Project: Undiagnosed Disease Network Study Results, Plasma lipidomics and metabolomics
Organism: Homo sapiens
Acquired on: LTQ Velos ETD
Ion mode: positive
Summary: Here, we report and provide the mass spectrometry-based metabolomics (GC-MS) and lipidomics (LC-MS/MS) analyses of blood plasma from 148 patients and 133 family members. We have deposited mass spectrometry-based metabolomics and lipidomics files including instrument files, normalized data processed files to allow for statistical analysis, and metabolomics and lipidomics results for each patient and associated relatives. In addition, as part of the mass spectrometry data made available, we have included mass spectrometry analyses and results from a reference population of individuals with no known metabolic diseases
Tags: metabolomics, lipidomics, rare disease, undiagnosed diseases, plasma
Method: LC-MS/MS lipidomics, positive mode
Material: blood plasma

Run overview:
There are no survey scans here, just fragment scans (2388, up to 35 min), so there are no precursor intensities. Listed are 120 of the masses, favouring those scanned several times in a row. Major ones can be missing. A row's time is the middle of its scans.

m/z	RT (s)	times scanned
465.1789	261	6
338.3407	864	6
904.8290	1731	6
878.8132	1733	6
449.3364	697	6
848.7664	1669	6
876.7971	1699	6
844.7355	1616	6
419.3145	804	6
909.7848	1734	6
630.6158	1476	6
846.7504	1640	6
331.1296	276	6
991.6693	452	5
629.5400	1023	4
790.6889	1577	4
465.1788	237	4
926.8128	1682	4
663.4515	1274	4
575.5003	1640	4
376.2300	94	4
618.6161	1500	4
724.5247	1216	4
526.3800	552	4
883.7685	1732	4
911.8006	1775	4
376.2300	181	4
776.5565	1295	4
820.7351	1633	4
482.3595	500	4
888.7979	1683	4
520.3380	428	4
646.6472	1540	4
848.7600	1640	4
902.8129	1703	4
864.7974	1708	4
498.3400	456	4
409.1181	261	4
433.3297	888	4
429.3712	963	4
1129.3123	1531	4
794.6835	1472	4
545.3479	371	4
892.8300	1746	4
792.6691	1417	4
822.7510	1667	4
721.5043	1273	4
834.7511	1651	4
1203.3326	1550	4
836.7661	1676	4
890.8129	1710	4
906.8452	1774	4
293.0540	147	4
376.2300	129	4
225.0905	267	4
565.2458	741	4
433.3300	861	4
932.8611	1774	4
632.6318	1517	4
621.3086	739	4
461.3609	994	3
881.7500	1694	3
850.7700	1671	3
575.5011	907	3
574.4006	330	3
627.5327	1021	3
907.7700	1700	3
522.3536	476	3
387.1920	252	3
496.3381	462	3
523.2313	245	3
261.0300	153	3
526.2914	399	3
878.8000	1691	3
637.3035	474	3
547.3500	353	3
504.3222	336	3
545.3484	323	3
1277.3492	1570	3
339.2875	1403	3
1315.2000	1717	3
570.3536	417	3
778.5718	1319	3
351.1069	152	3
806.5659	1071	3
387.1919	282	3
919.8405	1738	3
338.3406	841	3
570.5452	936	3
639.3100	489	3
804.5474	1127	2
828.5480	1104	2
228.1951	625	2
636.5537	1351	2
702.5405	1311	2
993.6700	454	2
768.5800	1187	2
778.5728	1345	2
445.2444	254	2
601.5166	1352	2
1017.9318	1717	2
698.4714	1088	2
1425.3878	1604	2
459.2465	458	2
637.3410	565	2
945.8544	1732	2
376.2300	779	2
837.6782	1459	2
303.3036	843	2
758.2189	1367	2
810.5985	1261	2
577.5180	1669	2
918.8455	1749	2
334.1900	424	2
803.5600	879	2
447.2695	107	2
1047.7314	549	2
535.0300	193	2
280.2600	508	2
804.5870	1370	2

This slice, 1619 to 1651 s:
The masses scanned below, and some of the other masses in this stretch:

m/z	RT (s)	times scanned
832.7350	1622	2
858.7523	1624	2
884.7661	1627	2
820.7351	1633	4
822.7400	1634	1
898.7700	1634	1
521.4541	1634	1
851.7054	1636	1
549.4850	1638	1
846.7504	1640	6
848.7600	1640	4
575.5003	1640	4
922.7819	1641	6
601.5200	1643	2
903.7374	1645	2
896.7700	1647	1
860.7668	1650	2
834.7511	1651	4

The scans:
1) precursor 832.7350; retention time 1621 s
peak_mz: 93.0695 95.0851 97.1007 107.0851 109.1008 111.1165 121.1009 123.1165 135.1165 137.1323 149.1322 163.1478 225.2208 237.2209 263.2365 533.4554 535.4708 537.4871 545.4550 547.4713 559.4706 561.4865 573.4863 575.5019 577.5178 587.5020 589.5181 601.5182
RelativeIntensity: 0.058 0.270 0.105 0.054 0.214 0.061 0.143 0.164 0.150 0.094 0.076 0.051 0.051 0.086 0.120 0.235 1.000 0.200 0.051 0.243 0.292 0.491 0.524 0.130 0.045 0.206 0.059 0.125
Lipid: TG 49:3 (C52H94O6, [M+NH4]+).
Peaks:
  93.0695 = C7H9+
  95.0851 = C7H11+
  97.1007 = C7H13+
  107.0851 = C8H11+
  109.1008 = C8H13+
  111.1165 = C8H15+
  121.1009 = C9H13+
  123.1165 = C9H15+
  135.1165 = C10H15+
  137.1323 = C10H17+
  149.1322 = C11H17+
  163.1478 = C12H19+
  225.2208 = C15H29O+
  237.2209 = C16H29O+
  263.2365 = C18H31O+
  533.4554 = C34H61O4+
  535.4708 = C34H63O4+
  537.4871 = C34H65O4+
  545.4550 = C35H61O4+
  547.4713 = C35H63O4+
  559.4706 = C36H63O4+
  561.4865 = C36H65O4+
  573.4863 = C37H65O4+
  575.5019 = C37H67O4+
  577.5178 = C37H69O4+
  587.5020 = C38H67O4+
  589.5181 = C38H69O4+
  601.5182 = C39H69O4+

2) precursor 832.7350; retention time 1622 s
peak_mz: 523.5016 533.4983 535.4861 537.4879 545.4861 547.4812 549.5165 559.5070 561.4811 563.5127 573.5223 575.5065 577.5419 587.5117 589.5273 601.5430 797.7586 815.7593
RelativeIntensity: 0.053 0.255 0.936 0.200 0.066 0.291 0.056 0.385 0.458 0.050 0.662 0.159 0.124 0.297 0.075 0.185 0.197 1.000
Ion formula probably C52H98NO6+. Some main peaks are unassigned, so the spectrum may be mixed.

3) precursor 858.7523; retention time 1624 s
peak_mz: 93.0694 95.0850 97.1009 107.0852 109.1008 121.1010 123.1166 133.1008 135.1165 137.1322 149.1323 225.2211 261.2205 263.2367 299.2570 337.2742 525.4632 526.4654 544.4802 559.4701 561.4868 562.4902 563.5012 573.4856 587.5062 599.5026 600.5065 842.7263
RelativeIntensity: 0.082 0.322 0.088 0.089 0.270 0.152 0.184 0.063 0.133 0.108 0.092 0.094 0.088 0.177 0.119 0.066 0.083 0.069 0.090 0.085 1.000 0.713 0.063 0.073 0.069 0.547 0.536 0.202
triacylglycerol; TG 51:4; C54H96O6; [M+NH4]+. Sum composition; the individual chains are not resolved.
Peaks:
  93.0694 = C7H9+
  95.0850 = C7H11+
  97.1009 = C7H13+
  107.0852 = C8H11+
  109.1008 = C8H13+
  121.1010 = C9H13+
  123.1166 = C9H15+
  133.1008 = C10H13+
  135.1165 = C10H15+
  137.1322 = C10H17+
  149.1323 = C11H17+
  225.2211 = C15H29O+
  261.2205 = C18H29O+
  263.2367 = C18H31O+
  299.2570 = C18H35O3+
  337.2742 = C21H37O3+
  525.4632 = C36H61O2+
  559.4701 = C36H63O4+
  561.4868 = C36H65O4+
  563.5012 = C36H67O4+
  573.4856 = C37H65O4+
  599.5026 = C39H67O4+

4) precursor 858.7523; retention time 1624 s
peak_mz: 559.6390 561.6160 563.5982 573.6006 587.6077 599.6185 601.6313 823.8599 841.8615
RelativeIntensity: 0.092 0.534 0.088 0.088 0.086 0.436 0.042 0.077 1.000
Ion formula probably C54H100NO6+. A better scan would help confirm this. Some main peaks are unassigned, so the spectrum may be mixed.

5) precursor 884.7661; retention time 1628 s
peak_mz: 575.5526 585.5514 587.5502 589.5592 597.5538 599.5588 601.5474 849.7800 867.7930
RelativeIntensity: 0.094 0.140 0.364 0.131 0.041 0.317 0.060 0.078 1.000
Ion formula probably C56H102NO6+. Some main peaks are unassigned, so the spectrum may be mixed.

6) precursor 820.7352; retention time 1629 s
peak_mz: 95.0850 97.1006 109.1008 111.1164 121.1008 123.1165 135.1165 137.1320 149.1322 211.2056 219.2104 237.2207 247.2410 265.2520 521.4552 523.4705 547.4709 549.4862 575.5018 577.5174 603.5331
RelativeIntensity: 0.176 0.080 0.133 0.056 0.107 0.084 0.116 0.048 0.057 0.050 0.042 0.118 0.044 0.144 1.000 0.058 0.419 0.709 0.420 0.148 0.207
[M+NH4]+ of TG 48:2, C51H94O6 (rule-based lipid annotation).
Peaks:
  95.0850 = C7H11+
  97.1006 = C7H13+
  109.1008 = C8H13+
  111.1164 = C8H15+
  121.1008 = C9H13+
  123.1165 = C9H15+
  135.1165 = C10H15+
  137.1320 = C10H17+
  149.1322 = C11H17+
  211.2056 = C14H27O+
  219.2104 = C16H27+
  237.2207 = C16H29O+
  247.2410 = C18H31+
  265.2520 = C18H33O+
  521.4552 = C33H61O4+
  523.4705 = C33H63O4+
  547.4709 = C35H63O4+
  549.4862 = C35H65O4+
  575.5018 = C37H67O4+
  577.5174 = C37H69O4+
  603.5331 = C39H71O4+

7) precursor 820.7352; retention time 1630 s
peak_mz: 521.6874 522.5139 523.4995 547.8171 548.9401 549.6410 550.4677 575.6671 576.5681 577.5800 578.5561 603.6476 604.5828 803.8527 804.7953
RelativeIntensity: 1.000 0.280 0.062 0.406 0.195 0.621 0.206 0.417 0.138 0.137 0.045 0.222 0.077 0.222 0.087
Ion formula C51H98NO6+; adduct and structure open. A better scan would help confirm this.

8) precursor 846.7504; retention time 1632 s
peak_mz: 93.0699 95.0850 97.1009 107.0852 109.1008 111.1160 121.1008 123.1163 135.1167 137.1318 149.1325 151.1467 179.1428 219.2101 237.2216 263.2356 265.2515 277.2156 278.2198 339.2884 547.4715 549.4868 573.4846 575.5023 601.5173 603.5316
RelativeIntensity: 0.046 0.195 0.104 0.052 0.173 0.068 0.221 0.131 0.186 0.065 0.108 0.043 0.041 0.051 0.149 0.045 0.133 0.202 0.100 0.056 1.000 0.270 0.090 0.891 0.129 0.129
[M+NH4]+ of TG 50:3, C53H96O6 (rule-based lipid annotation). Sum composition; the individual chains are not resolved.
Peaks:
  93.0699 = C7H9+
  95.0850 = C7H11+
  97.1009 = C7H13+
  107.0852 = C8H11+
  109.1008 = C8H13+
  111.1160 = C8H15+
  121.1008 = C9H13+
  123.1163 = C9H15+
  135.1167 = C10H15+
  137.1318 = C10H17+
  149.1325 = C11H17+
  151.1467 = C11H19+
  179.1428 = C12H19O+
  219.2101 = C16H27+
  237.2216 = C16H29O+
  263.2356 = C18H31O+
  265.2515 = C18H33O+
  277.2156 = C18H29O2+
  339.2884 = C21H39O3+
  547.4715 = C35H63O4+
  549.4868 = C35H65O4+
  573.4846 = C37H65O4+
  575.5023 = C37H67O4+
  601.5173 = C39H69O4+
  603.5316 = C39H71O4+

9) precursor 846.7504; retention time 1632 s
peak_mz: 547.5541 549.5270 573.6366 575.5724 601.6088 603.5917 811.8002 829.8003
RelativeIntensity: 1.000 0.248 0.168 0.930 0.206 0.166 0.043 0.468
Ion formula probably C53H100NO6+. A better scan would help confirm this.

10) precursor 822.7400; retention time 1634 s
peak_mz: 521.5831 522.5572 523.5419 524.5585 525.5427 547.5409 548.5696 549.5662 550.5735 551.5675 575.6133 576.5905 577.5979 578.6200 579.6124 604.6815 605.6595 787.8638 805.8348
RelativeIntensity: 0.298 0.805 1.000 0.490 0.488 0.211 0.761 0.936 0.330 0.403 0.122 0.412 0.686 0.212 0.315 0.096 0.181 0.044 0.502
Ion formula probably C51H98NO6+. The selected precursor is its M+2 isotope peak.

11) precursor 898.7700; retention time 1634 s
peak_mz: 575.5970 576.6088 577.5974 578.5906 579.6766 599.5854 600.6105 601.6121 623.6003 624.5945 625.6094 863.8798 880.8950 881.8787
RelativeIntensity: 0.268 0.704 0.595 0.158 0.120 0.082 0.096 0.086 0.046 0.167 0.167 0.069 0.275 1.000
Ion formula probably C57H102NO6+. The selected precursor is its M+2 isotope peak.

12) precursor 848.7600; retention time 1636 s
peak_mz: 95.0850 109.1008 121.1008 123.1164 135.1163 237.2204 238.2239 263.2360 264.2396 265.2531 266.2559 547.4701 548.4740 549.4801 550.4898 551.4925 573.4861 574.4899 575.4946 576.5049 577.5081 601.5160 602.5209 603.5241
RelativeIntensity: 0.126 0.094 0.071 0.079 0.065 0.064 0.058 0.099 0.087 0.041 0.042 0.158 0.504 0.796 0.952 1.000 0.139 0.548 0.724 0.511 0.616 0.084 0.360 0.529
Ion formula C53H100NO6+; adduct and structure open. The selected precursor is its M+2 isotope peak.

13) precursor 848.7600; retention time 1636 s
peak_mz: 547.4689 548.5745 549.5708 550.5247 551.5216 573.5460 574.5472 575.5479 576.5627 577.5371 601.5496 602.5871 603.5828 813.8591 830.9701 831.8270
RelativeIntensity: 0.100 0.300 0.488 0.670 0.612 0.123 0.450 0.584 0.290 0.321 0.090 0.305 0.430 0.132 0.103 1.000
Ion formula probably C53H100NO6+. The selected precursor is its M+2 isotope peak.

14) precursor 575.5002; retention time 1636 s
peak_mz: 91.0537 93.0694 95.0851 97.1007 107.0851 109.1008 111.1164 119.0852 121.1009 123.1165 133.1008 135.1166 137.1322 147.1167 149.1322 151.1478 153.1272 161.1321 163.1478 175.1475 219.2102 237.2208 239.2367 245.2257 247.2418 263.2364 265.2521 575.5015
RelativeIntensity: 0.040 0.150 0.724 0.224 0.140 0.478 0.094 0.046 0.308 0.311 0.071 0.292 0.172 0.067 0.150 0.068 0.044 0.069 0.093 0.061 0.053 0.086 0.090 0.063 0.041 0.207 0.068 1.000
Likely formula C37H68O5 ([M+H-H2O]+, ion C37H67O4+).
Peaks:
  91.0537 = C7H7+
  93.0694 = C7H9+
  95.0851 = C7H11+
  97.1007 = C7H13+
  107.0851 = C8H11+
  109.1008 = C8H13+
  111.1164 = C8H15+
  119.0852 = C9H11+
  121.1009 = C9H13+
  123.1165 = C9H15+
  133.1008 = C10H13+
  135.1166 = C10H15+
  137.1322 = C10H17+
  147.1167 = C11H15+
  149.1322 = C11H17+
  151.1478 = C11H19+
  153.1272 = C10H17O+
  161.1321 = C12H17+
  163.1478 = C12H19+
  175.1475 = C13H19+
  219.2102 = C16H27+
  237.2208 = C16H29O+
  239.2367 = C16H31O+
  245.2257 = C18H29+
  247.2418 = C18H31+
  263.2364 = C18H31O+
  265.2521 = C18H33O+
  575.5015 = precursor

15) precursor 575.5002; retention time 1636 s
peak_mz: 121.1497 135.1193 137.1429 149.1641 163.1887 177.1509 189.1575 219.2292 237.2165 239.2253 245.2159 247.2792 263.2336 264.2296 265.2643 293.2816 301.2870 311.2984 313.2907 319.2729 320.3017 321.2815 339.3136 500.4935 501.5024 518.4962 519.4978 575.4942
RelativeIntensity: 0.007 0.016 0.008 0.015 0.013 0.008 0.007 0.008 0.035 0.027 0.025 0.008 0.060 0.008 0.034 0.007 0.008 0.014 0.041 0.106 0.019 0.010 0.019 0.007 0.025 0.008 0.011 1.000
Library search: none. No confident formula. Neutral losses: C2H2O3 to 501.5024.

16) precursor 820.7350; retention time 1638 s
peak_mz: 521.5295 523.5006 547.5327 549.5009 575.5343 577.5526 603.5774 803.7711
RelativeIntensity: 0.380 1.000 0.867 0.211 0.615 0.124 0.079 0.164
Ion formula C51H98NO6+; adduct and structure open. A better scan would help confirm this.

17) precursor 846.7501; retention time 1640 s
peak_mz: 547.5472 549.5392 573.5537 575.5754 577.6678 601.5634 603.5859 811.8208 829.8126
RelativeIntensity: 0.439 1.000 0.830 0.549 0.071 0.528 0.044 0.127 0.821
Ion formula C53H100NO6+; adduct and structure open. A better scan would help confirm this. Some main peaks are unassigned, so the spectrum may be mixed.

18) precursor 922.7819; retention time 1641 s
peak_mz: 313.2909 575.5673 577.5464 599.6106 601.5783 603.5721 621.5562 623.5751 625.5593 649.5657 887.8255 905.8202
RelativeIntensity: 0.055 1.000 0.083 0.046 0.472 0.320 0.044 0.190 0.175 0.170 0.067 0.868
Ion formula probably C59H104NO6+.

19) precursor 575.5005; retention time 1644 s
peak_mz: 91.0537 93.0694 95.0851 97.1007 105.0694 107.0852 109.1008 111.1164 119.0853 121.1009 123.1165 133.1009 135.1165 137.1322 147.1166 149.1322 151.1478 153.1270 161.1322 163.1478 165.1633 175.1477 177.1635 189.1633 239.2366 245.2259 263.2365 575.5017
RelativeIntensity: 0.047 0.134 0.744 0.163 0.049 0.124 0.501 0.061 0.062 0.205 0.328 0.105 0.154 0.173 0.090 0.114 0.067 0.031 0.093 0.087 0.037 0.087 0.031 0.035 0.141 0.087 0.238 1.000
Ion formula C37H67O4+; adduct and structure open. Class: Glycerolipids.
Peaks:
  91.0537 = C7H7+
  93.0694 = C7H9+
  95.0851 = C7H11+
  97.1007 = C7H13+
  105.0694 = C8H9+
  107.0852 = C8H11+
  109.1008 = C8H13+
  111.1164 = C8H15+
  119.0853 = C9H11+
  121.1009 = C9H13+
  123.1165 = C9H15+
  133.1009 = C10H13+
  135.1165 = C10H15+
  137.1322 = C10H17+
  147.1166 = C11H15+
  149.1322 = C11H17+
  151.1478 = C11H19+
  153.1270 = C10H17O+
  161.1322 = C12H17+
  163.1478 = C12H19+
  165.1633 = C12H21+
  175.1477 = C13H19+
  177.1635 = C13H21+
  189.1633 = C14H21+
  239.2366 = C16H31O+
  245.2259 = C18H29+
  263.2365 = C18H31O+
  575.5017 = precursor

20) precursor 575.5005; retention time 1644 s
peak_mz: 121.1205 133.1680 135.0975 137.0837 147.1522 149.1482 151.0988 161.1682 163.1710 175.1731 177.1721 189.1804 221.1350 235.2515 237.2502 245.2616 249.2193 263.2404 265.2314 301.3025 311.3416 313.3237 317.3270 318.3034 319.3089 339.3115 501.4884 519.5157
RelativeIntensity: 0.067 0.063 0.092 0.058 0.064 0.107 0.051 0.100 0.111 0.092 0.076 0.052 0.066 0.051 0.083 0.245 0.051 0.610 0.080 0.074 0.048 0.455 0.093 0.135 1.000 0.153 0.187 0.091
Ion formula C37H67O4+; adduct and structure open. A better scan would help confirm this.

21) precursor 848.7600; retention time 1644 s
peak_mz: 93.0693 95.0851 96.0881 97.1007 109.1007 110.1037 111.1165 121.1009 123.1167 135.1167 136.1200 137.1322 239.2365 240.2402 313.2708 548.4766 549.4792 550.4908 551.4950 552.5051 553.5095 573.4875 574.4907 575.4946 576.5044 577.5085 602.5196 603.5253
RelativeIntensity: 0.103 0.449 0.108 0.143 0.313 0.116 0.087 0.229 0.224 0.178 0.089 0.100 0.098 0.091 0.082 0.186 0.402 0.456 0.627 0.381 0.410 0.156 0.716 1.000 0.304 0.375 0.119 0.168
Ion formula C53H100NO6+; adduct and structure open. The selected precursor is its M+2 isotope peak.

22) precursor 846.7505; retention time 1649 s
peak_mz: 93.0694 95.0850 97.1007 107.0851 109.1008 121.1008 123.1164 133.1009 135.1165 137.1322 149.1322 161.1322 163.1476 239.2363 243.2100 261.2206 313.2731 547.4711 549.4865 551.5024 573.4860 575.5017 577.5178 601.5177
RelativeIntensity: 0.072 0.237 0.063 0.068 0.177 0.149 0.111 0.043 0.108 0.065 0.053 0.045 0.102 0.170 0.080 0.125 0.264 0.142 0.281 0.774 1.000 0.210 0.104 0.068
[M+NH4]+ of TG 50:3, C53H96O6 (rule-based lipid annotation). Sum composition; the individual chains are not resolved.
Peaks:
  93.0694 = C7H9+
  95.0850 = C7H11+
  97.1007 = C7H13+
  107.0851 = C8H11+
  109.1008 = C8H13+
  121.1008 = C9H13+
  123.1164 = C9H15+
  133.1009 = C10H13+
  135.1165 = C10H15+
  137.1322 = C10H17+
  149.1322 = C11H17+
  161.1322 = C12H17+
  163.1476 = C12H19+
  239.2363 = C16H31O+
  243.2100 = C18H27+
  261.2206 = C18H29O+
  313.2731 = C19H37O3+
  547.4711 = C35H63O4+
  549.4865 = C35H65O4+
  551.5024 = C35H67O4+
  573.4860 = C37H65O4+
  575.5017 = C37H67O4+
  577.5178 = C37H69O4+
  601.5177 = C39H69O4+

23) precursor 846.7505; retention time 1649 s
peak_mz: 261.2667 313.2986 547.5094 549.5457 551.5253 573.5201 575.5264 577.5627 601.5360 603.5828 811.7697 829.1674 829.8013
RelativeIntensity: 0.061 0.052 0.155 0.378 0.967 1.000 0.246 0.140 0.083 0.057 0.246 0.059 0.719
Ion formula probably C53H100NO6+. Class: Glycerolipids. A better scan would help confirm this.
Peaks:
  573.5201 = C38H69O3+
  601.5360 = C36H73O6+

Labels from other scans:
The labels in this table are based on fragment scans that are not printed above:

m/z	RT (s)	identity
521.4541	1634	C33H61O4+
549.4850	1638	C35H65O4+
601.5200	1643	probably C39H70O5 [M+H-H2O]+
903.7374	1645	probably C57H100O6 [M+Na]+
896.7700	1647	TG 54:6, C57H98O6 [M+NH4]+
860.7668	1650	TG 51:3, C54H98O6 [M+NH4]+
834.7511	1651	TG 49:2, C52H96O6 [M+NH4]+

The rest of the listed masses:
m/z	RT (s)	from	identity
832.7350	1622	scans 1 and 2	TG 49:3, C52H94O6 [M+NH4]+
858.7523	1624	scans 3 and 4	TG 51:4, C54H96O6 [M+NH4]+
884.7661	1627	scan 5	tentatively C56H102NO6+ (the spectrum may be mixed)
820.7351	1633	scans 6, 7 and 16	TG 48:2, C51H94O6 [M+NH4]+
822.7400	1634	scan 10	perhaps an isotope peak of C51H98NO6+
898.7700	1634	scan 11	perhaps an isotope peak of C57H102NO6+
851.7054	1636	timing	probably [M+Na]+ of the molecule that gives 846.7504 (TG 50:3)
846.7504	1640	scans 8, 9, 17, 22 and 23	TG 50:3, C53H96O6 [M+NH4]+
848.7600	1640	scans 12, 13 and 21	perhaps an isotope peak of C53H100NO6+
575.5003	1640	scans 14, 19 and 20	probably C37H68O5 [M+H-H2O]+
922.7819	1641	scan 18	tentatively C59H104NO6+

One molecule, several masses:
- At 1640 s, 2 masses probably come from one molecule, TG 50:3 (C53H96O6): 846.7504 [M+NH4]+ and 851.7054 [M+Na]+.